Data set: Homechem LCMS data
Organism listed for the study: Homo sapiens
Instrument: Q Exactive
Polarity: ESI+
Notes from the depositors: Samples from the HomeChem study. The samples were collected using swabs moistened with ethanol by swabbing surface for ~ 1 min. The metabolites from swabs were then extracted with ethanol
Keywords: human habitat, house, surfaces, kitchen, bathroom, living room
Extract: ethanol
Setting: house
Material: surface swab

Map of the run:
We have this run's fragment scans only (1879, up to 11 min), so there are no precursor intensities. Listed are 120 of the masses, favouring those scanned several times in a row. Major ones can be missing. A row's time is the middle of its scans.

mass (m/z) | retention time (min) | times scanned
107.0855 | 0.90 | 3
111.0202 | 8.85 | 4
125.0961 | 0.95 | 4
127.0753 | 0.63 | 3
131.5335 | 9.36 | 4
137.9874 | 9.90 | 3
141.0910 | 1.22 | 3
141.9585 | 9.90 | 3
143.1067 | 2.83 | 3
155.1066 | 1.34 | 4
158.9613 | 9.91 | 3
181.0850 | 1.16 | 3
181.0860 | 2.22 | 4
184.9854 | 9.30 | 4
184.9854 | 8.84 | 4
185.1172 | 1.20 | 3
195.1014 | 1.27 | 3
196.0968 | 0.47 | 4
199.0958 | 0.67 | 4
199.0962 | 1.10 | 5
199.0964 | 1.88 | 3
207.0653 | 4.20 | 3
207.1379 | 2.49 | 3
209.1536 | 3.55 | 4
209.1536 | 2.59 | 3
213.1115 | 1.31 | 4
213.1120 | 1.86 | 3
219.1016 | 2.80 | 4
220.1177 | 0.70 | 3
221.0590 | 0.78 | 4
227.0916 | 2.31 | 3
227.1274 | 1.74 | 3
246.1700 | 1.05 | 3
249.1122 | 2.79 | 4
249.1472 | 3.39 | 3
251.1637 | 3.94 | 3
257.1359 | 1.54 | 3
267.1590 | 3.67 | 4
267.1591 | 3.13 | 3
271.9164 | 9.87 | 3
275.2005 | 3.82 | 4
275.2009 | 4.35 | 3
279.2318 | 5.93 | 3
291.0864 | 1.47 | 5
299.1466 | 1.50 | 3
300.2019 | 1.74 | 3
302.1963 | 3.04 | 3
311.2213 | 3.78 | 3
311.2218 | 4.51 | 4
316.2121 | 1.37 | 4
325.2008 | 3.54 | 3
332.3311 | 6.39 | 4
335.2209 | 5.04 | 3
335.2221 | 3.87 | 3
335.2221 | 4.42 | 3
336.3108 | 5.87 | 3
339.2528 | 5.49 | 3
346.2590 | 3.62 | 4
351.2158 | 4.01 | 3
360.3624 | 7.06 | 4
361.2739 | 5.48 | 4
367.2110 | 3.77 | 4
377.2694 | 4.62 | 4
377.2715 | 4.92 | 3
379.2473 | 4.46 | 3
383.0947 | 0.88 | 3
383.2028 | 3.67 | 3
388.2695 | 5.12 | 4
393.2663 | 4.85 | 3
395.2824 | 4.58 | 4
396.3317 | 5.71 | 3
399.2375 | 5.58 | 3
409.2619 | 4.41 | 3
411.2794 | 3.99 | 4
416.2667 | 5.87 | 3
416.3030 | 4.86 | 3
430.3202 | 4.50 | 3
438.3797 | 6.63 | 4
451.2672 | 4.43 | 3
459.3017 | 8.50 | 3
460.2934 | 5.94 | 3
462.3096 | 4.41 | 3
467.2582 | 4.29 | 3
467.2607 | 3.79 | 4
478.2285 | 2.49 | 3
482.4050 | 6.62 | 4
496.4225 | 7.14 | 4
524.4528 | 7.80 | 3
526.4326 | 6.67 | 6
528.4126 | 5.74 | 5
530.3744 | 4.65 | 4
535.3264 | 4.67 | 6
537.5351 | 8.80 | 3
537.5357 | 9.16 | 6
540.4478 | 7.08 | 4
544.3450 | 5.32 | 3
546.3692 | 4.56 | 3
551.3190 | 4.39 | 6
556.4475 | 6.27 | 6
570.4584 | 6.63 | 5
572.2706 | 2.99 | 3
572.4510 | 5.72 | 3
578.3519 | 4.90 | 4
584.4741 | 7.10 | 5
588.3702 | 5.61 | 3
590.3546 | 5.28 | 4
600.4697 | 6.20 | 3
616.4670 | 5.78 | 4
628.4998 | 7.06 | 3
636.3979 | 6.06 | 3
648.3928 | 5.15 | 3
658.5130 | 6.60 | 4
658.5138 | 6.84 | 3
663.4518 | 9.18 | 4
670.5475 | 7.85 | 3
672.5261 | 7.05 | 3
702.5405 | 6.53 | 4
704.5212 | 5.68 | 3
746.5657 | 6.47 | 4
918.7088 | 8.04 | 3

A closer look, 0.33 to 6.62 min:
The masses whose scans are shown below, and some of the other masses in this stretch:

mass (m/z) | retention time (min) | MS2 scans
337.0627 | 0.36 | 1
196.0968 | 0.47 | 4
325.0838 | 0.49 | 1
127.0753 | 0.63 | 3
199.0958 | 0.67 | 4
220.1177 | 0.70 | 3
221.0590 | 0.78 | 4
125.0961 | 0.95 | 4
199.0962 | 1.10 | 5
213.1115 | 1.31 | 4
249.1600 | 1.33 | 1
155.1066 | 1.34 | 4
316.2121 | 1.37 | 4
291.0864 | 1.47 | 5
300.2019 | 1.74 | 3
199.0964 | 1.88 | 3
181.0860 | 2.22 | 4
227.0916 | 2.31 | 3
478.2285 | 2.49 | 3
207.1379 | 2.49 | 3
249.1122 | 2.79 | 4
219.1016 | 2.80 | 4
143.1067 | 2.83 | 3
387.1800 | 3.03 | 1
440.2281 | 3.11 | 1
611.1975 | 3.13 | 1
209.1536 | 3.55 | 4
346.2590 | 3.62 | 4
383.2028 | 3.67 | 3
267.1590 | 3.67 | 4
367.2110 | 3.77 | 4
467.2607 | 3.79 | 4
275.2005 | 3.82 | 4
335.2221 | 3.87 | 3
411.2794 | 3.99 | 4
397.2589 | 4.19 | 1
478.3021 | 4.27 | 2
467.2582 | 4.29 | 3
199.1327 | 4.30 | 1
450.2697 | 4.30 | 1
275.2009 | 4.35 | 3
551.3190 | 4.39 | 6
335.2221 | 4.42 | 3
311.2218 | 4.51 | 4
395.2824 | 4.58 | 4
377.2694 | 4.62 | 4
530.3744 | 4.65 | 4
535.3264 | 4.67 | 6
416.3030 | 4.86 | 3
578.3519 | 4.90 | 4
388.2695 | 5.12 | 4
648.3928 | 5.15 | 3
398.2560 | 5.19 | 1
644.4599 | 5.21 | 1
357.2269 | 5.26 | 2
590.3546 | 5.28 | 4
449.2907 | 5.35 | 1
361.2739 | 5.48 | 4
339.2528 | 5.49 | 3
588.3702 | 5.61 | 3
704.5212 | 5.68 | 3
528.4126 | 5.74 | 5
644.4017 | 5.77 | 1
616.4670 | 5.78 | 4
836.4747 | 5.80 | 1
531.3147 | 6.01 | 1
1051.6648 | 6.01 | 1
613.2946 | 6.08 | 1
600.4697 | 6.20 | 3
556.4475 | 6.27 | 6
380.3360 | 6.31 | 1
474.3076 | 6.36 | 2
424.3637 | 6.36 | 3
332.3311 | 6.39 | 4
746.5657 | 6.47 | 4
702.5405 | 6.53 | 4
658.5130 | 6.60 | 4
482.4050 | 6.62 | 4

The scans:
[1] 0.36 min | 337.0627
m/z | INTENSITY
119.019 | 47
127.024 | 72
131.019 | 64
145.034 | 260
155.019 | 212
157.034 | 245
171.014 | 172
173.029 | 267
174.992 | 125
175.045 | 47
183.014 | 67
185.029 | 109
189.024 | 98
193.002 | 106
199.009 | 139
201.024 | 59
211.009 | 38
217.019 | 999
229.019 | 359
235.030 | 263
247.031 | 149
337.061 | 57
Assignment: Tentative formulas, best first: C9H13N4O10+, score 0.56. If right, neutral C9H12N4O10, [M+H]+. Assuming C9H13N4O10+: assigned product ions: 247.031 C6H7N4O7+, 235.030 C5H7N4O7+, 185.029 C4H9O8+. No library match.

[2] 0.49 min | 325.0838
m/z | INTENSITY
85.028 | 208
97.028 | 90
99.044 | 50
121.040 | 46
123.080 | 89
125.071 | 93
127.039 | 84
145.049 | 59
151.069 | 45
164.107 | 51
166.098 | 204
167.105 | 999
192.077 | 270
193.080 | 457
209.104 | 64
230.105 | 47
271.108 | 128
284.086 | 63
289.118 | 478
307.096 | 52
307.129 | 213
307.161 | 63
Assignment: By mass alone: 164.107 C10H14NO+, 127.039 C6H7O3+, 125.071 C6H9N2O+, 99.044 C5H7O2+, 97.028 C5H5O2+, 85.028 C4H5O2+. No confident formula. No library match.

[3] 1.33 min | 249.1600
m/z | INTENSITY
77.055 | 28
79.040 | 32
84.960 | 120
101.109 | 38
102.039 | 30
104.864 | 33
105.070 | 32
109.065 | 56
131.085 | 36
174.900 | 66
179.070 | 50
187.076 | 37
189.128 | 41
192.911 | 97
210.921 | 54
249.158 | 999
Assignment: By mass alone: 131.085 C10H11+, 109.065 C7H9O+, 105.070 C8H9+. No confident formula. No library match.

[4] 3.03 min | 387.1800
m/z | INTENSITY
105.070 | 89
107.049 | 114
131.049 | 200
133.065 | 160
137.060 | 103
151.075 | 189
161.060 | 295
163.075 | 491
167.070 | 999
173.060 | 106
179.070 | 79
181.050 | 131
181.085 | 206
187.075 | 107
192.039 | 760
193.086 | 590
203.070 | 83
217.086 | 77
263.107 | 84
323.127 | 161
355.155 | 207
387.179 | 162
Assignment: Tentative composition C22H27O6+. (p = 0.63).
Assigned peaks:
  387.179: precursor
  355.155: C21H23O5+ (CH4O lost)
  323.127: C20H19O4+
  217.086: C13H13O3+
  203.070: C12H11O3+
  193.086: C11H13O3+
  187.075: C12H11O2+
  181.085: C10H13O3+
  181.050: C9H9O4+
  179.070: C10H11O3+
  173.060: C11H9O2+
  167.070: C9H11O3+
  163.075: C10H11O2+
  161.060: C10H9O2+
  151.075: C9H11O2+
  137.060: C8H9O2+
  133.065: C9H9O+
  131.049: C9H7O+
  107.049: C7H7O+
  105.070: C8H9+

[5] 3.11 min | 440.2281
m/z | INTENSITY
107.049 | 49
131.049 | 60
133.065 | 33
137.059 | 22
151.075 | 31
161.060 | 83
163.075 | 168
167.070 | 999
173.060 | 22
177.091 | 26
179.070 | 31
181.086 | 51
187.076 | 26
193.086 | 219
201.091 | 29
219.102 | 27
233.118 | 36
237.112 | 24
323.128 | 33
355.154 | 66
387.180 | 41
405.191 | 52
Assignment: [M+NH4]+ of C22H30O8; best candidate, uncertain: 5,5'-Dimethoxysecoisolariciresinol, COc1cc(CC(CO)C(CO)Cc2cc(OC)c(O)c(OC)c2)cc(OC)c1O. (p = 0.54). Likely class: Dibenzylbutane lignans.
Assigned peaks:
  405.191: C22H29O7+ (H2O + NH3 lost)
  387.180: C22H27O6+ (2 H2O + NH3 lost)
  355.154: C21H23O5+
  193.086: C11H13O3+
  181.086: C10H13O3+
  167.070: C9H11O3+
  163.075: C10H11O2+
  161.060: C10H9O2+
  131.049: C9H7O+
  107.049: C7H7O+
Candidates for C22H30O8 [M+NH4]+, with the chance of each:
  0.54 5,5'-Dimethoxysecoisolariciresinol, COc1cc(CC(CO)C(CO)Cc2cc(OC)c(O)c(OC)c2)cc(OC)c1O
  0.46 none of these

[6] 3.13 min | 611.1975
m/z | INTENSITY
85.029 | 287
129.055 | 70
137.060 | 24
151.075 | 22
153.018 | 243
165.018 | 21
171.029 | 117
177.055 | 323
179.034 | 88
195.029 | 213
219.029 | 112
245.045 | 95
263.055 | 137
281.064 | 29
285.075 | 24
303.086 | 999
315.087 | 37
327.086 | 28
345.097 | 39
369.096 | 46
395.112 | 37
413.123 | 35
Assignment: Tentatively Hesperidin, COc1ccc(C2CC(=O)c3c(O)cc(OC4OC(COC5OC(C)C(O)C(O)C5O)C(O)C(O)C4O)cc3O2)cc1O or a related isomer (C28H34O15, [M+H]+). (p = 0.50).
Assigned peaks:
  369.096: C20H17O7+
  303.086: C16H15O6+
  263.055: C13H11O6+
  245.045: C13H9O5+
  219.029: C11H7O5+
  195.029: C9H7O5+
  179.034: C9H7O4+
  177.055: C10H9O3+
  171.029: C7H7O5+
  153.018: C7H5O4+
  129.055: C6H9O3+
  85.029: C4H5O2+

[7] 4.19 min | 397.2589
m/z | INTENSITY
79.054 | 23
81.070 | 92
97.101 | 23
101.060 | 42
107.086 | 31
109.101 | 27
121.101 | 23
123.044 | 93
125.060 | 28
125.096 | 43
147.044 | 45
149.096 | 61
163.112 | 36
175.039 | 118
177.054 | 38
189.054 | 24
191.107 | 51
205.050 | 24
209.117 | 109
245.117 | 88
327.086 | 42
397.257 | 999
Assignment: Tentative composition C22H37O6+. Another ion of the same compound would help confirm this. (p = 0.83).
Assigned peaks:
  397.257: precursor
  209.117: C12H17O3+
  205.050: C11H9O4+
  191.107: C12H15O2+
  189.054: C11H9O3+
  177.054: C10H9O3+
  175.039: C10H7O3+
  163.112: C11H15O+
  149.096: C10H13O+
  147.044: C9H7O2+
  125.096: C8H13O+
  125.060: C7H9O2+
  123.044: C7H7O2+
  121.101: C9H13+
  109.101: C8H13+
  107.086: C8H11+
  101.060: C5H9O2+
  97.101: C7H13+
  81.070: C6H9+
  79.054: C6H7+

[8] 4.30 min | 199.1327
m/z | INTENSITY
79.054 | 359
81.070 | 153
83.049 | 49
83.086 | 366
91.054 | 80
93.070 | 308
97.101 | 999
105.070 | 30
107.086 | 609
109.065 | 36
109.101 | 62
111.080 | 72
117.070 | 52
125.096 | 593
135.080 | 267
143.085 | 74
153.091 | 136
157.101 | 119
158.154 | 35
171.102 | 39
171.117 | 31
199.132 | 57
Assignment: Ion formula C11H19O3+; adduct and structure open. (p = 1.00).
Assigned peaks:
  199.132: precursor
  153.091: C9H13O2+ (C2H6O lost)
  135.080: C9H11O+
  125.096: C8H13O+ (C3H6O2 lost)
  117.070: C9H9+
  111.080: C7H11O+ (C4H8O2 lost)
  109.101: C8H13+ (C3H6O3 lost)
  107.086: C8H11+ (C3H8O3 lost)
  97.101: C7H13+
  93.070: C7H9+
  91.054: C7H7+
  83.086: C6H11+
  83.049: C5H7O+
  81.070: C6H9+
  79.054: C6H7+
Candidates for C11H20O4 [M+H-H2O]+, with the chance of each:
  0.30 azelaic acid monoethyl ester, CCOC(=O)CCCCCCCC(=O)O
  0.70 none of these

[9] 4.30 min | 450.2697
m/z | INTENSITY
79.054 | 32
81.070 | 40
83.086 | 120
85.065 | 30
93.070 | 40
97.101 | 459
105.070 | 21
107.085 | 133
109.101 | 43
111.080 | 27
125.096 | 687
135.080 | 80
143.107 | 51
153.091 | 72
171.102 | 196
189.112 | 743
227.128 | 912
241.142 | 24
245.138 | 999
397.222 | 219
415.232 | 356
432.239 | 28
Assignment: Tentative composition C21H40NO9+.
Assigned peaks:
  415.232: C21H35O8+ (H2O + NH3 lost)
  397.222: C21H33O7+ (2 H2O + NH3 lost)
  245.138: C12H21O5+
  227.128: C12H19O4+
  189.112: C9H17O4+
  171.102: C9H15O3+
  153.091: C9H13O2+
  143.107: C8H15O2+
  135.080: C9H11O+
  125.096: C8H13O+
  109.101: C8H13+
  107.085: C8H11+
  97.101: C7H13+
  83.086: C6H11+
  81.070: C6H9+

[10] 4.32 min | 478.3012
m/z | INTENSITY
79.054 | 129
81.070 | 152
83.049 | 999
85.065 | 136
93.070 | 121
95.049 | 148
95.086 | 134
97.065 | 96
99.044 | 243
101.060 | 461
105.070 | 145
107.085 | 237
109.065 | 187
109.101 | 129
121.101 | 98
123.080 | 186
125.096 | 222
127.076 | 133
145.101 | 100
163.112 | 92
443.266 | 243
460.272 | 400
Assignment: Likely formula C23H40O9 ([M+NH4]+, ion C23H44NO9+). (p = 0.94).
Assigned peaks:
  163.112: C11H15O+
  145.101: C11H13+
  127.076: C7H11O2+
  125.096: C8H13O+
  123.080: C8H11O+
  121.101: C9H13+
  109.101: C8H13+
  109.065: C7H9O+
  107.085: C8H11+
  105.070: C8H9+
  101.060: C5H9O2+
  99.044: C5H7O2+
  97.065: C6H9O+
  95.086: C7H11+
  95.049: C6H7O+
  93.070: C7H9+
  85.065: C5H9O+
  83.049: C5H7O+
  81.070: C6H9+
  79.054: C6H7+

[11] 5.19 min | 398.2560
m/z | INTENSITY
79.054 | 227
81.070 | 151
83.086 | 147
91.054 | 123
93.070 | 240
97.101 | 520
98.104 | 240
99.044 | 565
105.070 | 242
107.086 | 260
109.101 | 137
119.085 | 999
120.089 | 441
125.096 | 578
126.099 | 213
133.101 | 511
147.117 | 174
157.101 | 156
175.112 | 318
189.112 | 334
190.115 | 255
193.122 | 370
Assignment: Tentative composition C18H40NO6S+. Another ion of the same compound would help confirm this. (p = 0.69).
Assigned peaks:
  193.122: C12H17O2+
  189.112: C9H17O4+
  175.112: C12H15O+
  157.101: C12H13+
  147.117: C11H15+
  133.101: C10H13+
  125.096: C8H13O+
  119.085: C9H11+
  109.101: C8H13+
  107.086: C8H11+
  105.070: C8H9+
  99.044: C5H7O2+
  97.101: C7H13+
  93.070: C7H9+
  91.054: C7H7+
  83.086: C6H11+
  81.070: C6H9+
  79.054: C6H7+

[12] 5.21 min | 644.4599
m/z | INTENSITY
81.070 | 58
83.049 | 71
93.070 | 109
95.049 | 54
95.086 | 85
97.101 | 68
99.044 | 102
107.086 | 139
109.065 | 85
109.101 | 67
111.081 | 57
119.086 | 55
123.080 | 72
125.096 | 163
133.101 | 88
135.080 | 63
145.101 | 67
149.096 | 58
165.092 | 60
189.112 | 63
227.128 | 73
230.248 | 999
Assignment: By mass alone: 165.092 C10H13O2+, 149.096 C10H13O+, 145.101 C11H13+, 135.080 C9H11O+, 133.101 C10H13+, 125.096 C8H13O+, 123.080 C8H11O+, 119.086 C9H11+, 111.081 C7H11O+, 109.101 C8H13+, 109.065 C7H9O+, 107.086 C8H11+, 99.044 C5H7O2+, 97.101 C7H13+, 95.086 C7H11+, 95.049 C6H7O+, 93.070 C7H9+, 83.049 C5H7O+, 81.070 C6H9+. Tentative formulas, best first: C31H66NO12+, score 0.14. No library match.

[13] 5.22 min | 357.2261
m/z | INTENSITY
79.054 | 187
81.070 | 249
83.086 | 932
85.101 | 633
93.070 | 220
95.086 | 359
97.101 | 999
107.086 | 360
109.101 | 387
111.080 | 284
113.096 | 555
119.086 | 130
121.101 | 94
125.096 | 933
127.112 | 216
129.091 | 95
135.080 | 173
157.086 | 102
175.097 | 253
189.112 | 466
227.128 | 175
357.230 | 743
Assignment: Tentative formulas, best first: C19H33O6+, score 0.53. If right, neutral C19H32O6, [M+H]+. Assuming C19H33O6+: fragments: 227.128 C12H19O4+, 189.112 C9H17O4+, 175.097 C8H15O4+, 157.086 C8H13O3+, 135.080 C9H11O+, 129.091 C7H13O2+, 127.112 C8H15O+, 125.096 C8H13O+, 121.101 C9H13+, 119.086 C9H11+, 113.096 C7H13O+, 111.080 C7H11O+, 109.101 C8H13+, 107.086 C8H11+, 97.101 C7H13+, 95.086 C7H11+, 93.070 C7H9+, 85.101 C6H13+, 83.086 C6H11+, 81.070 C6H9+, 79.054 C6H7+. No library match.

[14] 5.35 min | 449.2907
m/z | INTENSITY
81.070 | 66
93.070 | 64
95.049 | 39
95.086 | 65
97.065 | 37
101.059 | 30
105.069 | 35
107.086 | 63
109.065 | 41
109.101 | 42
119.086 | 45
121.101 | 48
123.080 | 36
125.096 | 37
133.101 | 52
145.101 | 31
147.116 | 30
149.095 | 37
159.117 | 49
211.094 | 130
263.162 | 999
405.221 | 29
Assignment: By mass alone: 133.101 C10H13+, 107.086 C8H11+, 95.086 C7H11+, 93.070 C7H9+, 81.070 C6H9+. Tentative formulas, best first: C27H37N4O2+, score 0.42. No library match.

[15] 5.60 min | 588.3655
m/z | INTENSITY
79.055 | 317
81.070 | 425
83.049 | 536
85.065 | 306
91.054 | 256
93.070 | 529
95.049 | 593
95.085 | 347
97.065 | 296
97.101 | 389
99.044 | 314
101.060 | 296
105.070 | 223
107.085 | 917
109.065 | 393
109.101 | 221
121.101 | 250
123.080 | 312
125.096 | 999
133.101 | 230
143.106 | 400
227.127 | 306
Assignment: By mass alone: 143.106 C8H15O2+, 133.101 C10H13+, 125.096 C8H13O+, 123.080 C8H11O+, 121.101 C9H13+, 109.101 C8H13+, 109.065 C7H9O+, 107.085 C8H11+, 105.070 C8H9+, 101.060 C5H9O2+, 99.044 C5H7O2+, 97.101 C7H13+, 97.065 C6H9O+, 95.085 C7H11+, 95.049 C6H7O+, 93.070 C7H9+, 91.054 C7H7+, 85.065 C5H9O+, 83.049 C5H7O+, 81.070 C6H9+, 79.055 C6H7+. Commonly read as 91.054 (benzyl or tropylium), though other structures fit. Tentative formulas, best first: C30H55NO8P+, score 0.48. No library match.

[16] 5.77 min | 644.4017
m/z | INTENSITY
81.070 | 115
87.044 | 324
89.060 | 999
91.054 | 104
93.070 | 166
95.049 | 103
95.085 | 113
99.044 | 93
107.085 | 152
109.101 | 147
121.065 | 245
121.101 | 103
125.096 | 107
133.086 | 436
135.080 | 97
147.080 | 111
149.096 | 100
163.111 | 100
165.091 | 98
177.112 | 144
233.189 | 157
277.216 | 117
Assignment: By mass alone: 149.096 C10H13O+, 135.080 C9H11O+, 133.086 C6H13O3+, 125.096 C8H13O+, 121.101 C9H13+, 121.065 C8H9O+, 109.101 C8H13+, 107.085 C8H11+, 99.044 C5H7O2+, 95.085 C7H11+, 95.049 C6H7O+, 93.070 C7H9+, 91.054 C7H7+, 89.060 C4H9O2+, 87.044 C4H7O2+, 81.070 C6H9+. Commonly read as 133.086 (polyethylene glycol unit), 89.060 (polyethylene glycol unit), though other structures fit. Tentative formulas, best first: C33H58NO11+, score 0.42. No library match.

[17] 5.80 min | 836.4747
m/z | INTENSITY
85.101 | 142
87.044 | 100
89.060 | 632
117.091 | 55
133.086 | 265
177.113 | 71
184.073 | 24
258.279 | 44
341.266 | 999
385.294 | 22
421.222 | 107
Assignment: By mass alone: 133.086 C6H13O3+, 117.091 C6H13O2+, 89.060 C4H9O2+, 87.044 C4H7O2+, 85.101 C6H13+. Commonly read as 133.086 (polyethylene glycol unit), 89.060 (polyethylene glycol unit), though other structures fit. No confident formula. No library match.

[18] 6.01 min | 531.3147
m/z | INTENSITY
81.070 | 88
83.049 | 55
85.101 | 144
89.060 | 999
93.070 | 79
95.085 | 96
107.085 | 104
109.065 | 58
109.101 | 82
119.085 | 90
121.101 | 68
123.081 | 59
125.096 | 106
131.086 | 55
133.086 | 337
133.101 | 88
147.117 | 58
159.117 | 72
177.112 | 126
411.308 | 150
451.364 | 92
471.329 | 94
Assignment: By mass alone: 159.117 C12H15+, 147.117 C11H15+, 133.101 C10H13+, 133.086 C6H13O3+, 131.086 C10H11+, 125.096 C8H13O+, 123.081 C8H11O+, 121.101 C9H13+, 119.085 C9H11+, 109.101 C8H13+, 109.065 C7H9O+, 107.085 C8H11+, 95.085 C7H11+, 93.070 C7H9+, 89.060 C4H9O2+, 85.101 C6H13+, 83.049 C5H7O+, 81.070 C6H9+. Commonly read as 133.086 (polyethylene glycol unit), 89.060 (polyethylene glycol unit), though other structures fit. No confident formula. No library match.

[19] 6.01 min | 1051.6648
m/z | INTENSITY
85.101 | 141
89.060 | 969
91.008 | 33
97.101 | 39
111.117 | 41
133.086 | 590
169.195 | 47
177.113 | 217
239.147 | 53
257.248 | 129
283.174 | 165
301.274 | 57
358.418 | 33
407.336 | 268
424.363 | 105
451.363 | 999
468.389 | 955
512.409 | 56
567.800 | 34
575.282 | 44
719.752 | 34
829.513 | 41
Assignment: By mass alone: 133.086 C6H13O3+, 89.060 C4H9O2+, 85.101 C6H13+. Commonly read as 133.086 (polyethylene glycol unit), 89.060 (polyethylene glycol unit), though other structures fit. No confident formula. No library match.

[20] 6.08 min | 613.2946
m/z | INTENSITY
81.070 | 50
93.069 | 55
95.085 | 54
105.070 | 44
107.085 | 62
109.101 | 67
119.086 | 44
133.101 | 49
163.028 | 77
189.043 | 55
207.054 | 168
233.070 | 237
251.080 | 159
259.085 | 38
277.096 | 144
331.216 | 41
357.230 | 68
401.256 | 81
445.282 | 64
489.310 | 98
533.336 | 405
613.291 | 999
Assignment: By mass alone: 133.101 C10H13+, 119.086 C9H11+, 109.101 C8H13+, 107.085 C8H11+, 105.070 C8H9+, 95.085 C7H11+, 93.069 C7H9+, 81.070 C6H9+. No confident formula. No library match.

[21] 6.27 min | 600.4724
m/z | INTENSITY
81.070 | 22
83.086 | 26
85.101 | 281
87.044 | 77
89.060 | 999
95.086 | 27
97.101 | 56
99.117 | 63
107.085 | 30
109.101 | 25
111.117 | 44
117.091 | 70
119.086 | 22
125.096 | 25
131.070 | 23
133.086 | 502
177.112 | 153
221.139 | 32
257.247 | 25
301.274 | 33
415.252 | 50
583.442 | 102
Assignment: By mass alone: 133.086 C6H13O3+, 117.091 C6H13O2+, 99.117 C7H15+, 97.101 C7H13+, 89.060 C4H9O2+, 87.044 C4H7O2+, 85.101 C6H13+. Commonly read as 133.086 (polyethylene glycol unit), 89.060 (polyethylene glycol unit), though other structures fit. No confident formula. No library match.

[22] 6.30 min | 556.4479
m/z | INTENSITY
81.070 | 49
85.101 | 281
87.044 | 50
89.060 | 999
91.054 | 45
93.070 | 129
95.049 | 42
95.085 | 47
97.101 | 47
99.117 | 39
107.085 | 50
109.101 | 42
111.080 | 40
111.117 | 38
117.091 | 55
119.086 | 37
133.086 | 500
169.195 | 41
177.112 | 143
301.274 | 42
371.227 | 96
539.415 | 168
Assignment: By mass alone: 133.086 C6H13O3+, 117.091 C6H13O2+, 107.085 C8H11+, 93.070 C7H9+, 89.060 C4H9O2+, 85.101 C6H13+. Commonly read as 133.086 (polyethylene glycol unit), 89.060 (polyethylene glycol unit), though other structures fit. No confident formula. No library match.

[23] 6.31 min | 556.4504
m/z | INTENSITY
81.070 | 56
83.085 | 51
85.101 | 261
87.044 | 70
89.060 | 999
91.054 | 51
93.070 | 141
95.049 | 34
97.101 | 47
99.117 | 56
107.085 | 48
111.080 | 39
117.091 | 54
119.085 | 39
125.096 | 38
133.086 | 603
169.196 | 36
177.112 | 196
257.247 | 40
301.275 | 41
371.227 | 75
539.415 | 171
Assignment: By mass alone: 133.086 C6H13O3+, 117.091 C6H13O2+, 99.117 C7H15+, 93.070 C7H9+, 91.054 C7H7+, 89.060 C4H9O2+, 87.044 C4H7O2+, 85.101 C6H13+, 83.085 C6H11+, 81.070 C6H9+. Commonly read as 133.086 (polyethylene glycol unit), 89.060 (polyethylene glycol unit), though other structures fit. No confident formula. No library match.

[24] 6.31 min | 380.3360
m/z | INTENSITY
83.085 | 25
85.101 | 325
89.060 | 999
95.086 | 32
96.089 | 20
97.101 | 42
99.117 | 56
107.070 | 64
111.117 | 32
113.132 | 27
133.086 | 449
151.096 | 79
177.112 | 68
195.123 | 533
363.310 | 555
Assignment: Likely 3,6,9,12-Tetraoxatetracosan-1-ol, CCCCCCCCCCCCOCCOCCOCCOCCO or a close isomer (C20H42O5, [M+NH4]+). (p = 0.83).
Assigned peaks:
  363.310: C20H43O5+ (NH3 lost)
  195.123: C8H19O5+
  151.096: C6H15O4+
  107.070: C4H11O3+
  99.117: C7H15+
  97.101: C7H13+
  85.101: C6H13+

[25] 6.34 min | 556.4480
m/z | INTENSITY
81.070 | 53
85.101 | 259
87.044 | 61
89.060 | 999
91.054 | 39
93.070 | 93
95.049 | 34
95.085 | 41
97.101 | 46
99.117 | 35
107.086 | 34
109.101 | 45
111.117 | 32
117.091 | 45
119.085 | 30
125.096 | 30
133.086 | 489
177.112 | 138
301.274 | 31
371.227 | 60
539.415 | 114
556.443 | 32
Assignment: By mass alone: 133.086 C6H13O3+, 93.070 C7H9+, 89.060 C4H9O2+, 87.044 C4H7O2+, 85.101 C6H13+, 81.070 C6H9+. Commonly read as 133.086 (polyethylene glycol unit), 89.060 (polyethylene glycol unit), though other structures fit. No confident formula. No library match.

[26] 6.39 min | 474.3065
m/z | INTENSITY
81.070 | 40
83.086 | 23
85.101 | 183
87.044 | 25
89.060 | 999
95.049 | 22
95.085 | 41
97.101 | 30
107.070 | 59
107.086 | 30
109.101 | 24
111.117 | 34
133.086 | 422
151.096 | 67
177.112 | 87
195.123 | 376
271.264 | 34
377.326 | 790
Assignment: By mass alone: 151.096 C6H15O4+, 133.086 C6H13O3+, 107.070 C4H11O3+, 89.060 C4H9O2+, 85.101 C6H13+. Commonly read as 133.086 (polyethylene glycol unit), 89.060 (polyethylene glycol unit), though other structures fit. No confident formula. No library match.

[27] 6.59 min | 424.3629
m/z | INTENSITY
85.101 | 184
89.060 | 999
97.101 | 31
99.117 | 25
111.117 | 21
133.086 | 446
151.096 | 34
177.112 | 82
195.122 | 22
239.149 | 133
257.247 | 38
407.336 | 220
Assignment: Likely Laureth-5, CCCCCCCCCCCCOCCOCCOCCOCCOCCO or a close isomer (C22H46O6, [M+NH4]+). (p = 0.82). Likely class: Organooxygen compounds.
Assigned peaks:
  407.336: C22H47O6+ (NH3 lost)
  239.149: C10H23O6+
  85.101: C6H13+

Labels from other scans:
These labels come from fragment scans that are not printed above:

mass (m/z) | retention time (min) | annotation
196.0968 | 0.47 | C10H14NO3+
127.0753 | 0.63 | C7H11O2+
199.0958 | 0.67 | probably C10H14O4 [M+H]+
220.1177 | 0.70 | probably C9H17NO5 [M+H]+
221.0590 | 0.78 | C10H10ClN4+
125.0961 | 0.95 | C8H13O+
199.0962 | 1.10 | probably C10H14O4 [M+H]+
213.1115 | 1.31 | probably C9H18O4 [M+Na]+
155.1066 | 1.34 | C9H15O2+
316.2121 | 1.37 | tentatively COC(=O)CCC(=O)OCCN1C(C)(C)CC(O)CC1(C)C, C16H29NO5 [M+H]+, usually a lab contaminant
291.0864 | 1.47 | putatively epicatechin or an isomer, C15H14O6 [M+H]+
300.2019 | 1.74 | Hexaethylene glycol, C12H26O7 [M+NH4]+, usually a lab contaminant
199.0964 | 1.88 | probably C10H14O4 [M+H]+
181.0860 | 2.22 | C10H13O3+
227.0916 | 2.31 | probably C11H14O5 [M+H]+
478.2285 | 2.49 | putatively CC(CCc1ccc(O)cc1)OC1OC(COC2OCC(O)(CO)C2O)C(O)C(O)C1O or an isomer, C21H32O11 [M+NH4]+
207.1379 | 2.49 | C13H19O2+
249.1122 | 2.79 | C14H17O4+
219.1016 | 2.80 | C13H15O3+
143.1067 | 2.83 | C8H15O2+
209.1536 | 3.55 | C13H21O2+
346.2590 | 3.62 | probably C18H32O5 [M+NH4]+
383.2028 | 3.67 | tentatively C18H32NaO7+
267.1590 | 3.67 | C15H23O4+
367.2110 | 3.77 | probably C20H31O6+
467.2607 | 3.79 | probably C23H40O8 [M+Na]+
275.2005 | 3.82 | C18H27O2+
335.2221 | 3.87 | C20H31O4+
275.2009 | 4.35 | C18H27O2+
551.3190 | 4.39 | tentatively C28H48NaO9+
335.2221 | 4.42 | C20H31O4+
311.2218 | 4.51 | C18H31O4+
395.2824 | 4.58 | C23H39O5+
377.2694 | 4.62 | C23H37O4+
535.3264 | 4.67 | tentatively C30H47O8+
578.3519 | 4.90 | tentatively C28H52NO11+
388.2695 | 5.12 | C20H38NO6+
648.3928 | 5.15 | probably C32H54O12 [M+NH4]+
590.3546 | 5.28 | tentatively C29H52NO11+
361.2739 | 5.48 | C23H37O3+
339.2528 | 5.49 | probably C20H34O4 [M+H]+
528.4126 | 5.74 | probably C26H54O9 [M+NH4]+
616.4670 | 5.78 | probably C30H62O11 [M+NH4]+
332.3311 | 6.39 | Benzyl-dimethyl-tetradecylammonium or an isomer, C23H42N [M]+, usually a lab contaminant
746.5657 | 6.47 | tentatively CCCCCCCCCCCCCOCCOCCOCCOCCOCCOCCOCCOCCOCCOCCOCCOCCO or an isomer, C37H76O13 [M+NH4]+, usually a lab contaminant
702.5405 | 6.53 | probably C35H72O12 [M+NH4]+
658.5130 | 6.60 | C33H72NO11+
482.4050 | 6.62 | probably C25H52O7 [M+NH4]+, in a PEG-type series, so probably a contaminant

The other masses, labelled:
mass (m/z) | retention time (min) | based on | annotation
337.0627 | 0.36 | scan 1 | not assigned
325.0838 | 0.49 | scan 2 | not assigned
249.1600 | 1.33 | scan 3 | not assigned
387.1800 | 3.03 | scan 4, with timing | probably [M+H-2H2O]+ of the molecule that gives 440.2281 (tentatively 5,5'-Dimethoxysecoisolariciresinol)
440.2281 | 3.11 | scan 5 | tentatively 5,5'-Dimethoxysecoisolariciresinol, C22H30O8 [M+NH4]+
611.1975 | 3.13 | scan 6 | tentatively Hesperidin or an isomer, C28H34O15 [M+H]+
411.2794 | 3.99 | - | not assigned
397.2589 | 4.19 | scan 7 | tentatively C22H37O6+
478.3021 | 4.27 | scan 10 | probably C23H40O9 [M+NH4]+
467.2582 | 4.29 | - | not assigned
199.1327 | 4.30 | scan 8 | C11H19O3+
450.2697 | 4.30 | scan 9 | tentatively C21H40NO9+
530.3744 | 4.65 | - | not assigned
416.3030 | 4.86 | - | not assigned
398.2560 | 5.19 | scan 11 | tentatively C18H40NO6S+
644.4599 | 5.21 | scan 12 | not assigned
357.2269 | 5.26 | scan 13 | not assigned
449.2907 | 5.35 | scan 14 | not assigned
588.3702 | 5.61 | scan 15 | not assigned
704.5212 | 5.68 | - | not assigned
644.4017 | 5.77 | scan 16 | not assigned
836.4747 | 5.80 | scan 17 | not assigned
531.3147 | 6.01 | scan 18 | not assigned
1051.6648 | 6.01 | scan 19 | not assigned
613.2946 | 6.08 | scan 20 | not assigned
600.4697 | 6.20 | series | likely an ethoxylated polymer, one of a series with steps of C2H4O
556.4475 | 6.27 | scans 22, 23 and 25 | not assigned
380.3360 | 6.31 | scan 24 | likely 3,6,9,12-Tetraoxatetracosan-1-ol or an isomer, C20H42O5 [M+NH4]+, usually a lab contaminant
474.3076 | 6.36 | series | likely an ethoxylated polymer, one of a series with steps of C2H4O
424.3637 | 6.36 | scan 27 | likely Laureth-5 or an isomer, C22H46O6 [M+NH4]+, usually a lab contaminant

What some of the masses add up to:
- At 3.11 min, 2 masses probably come from one molecule, tentatively 5,5'-Dimethoxysecoisolariciresinol (C22H30O8): 440.2281 [M+NH4]+ and 387.1800 [M+H-2H2O]+.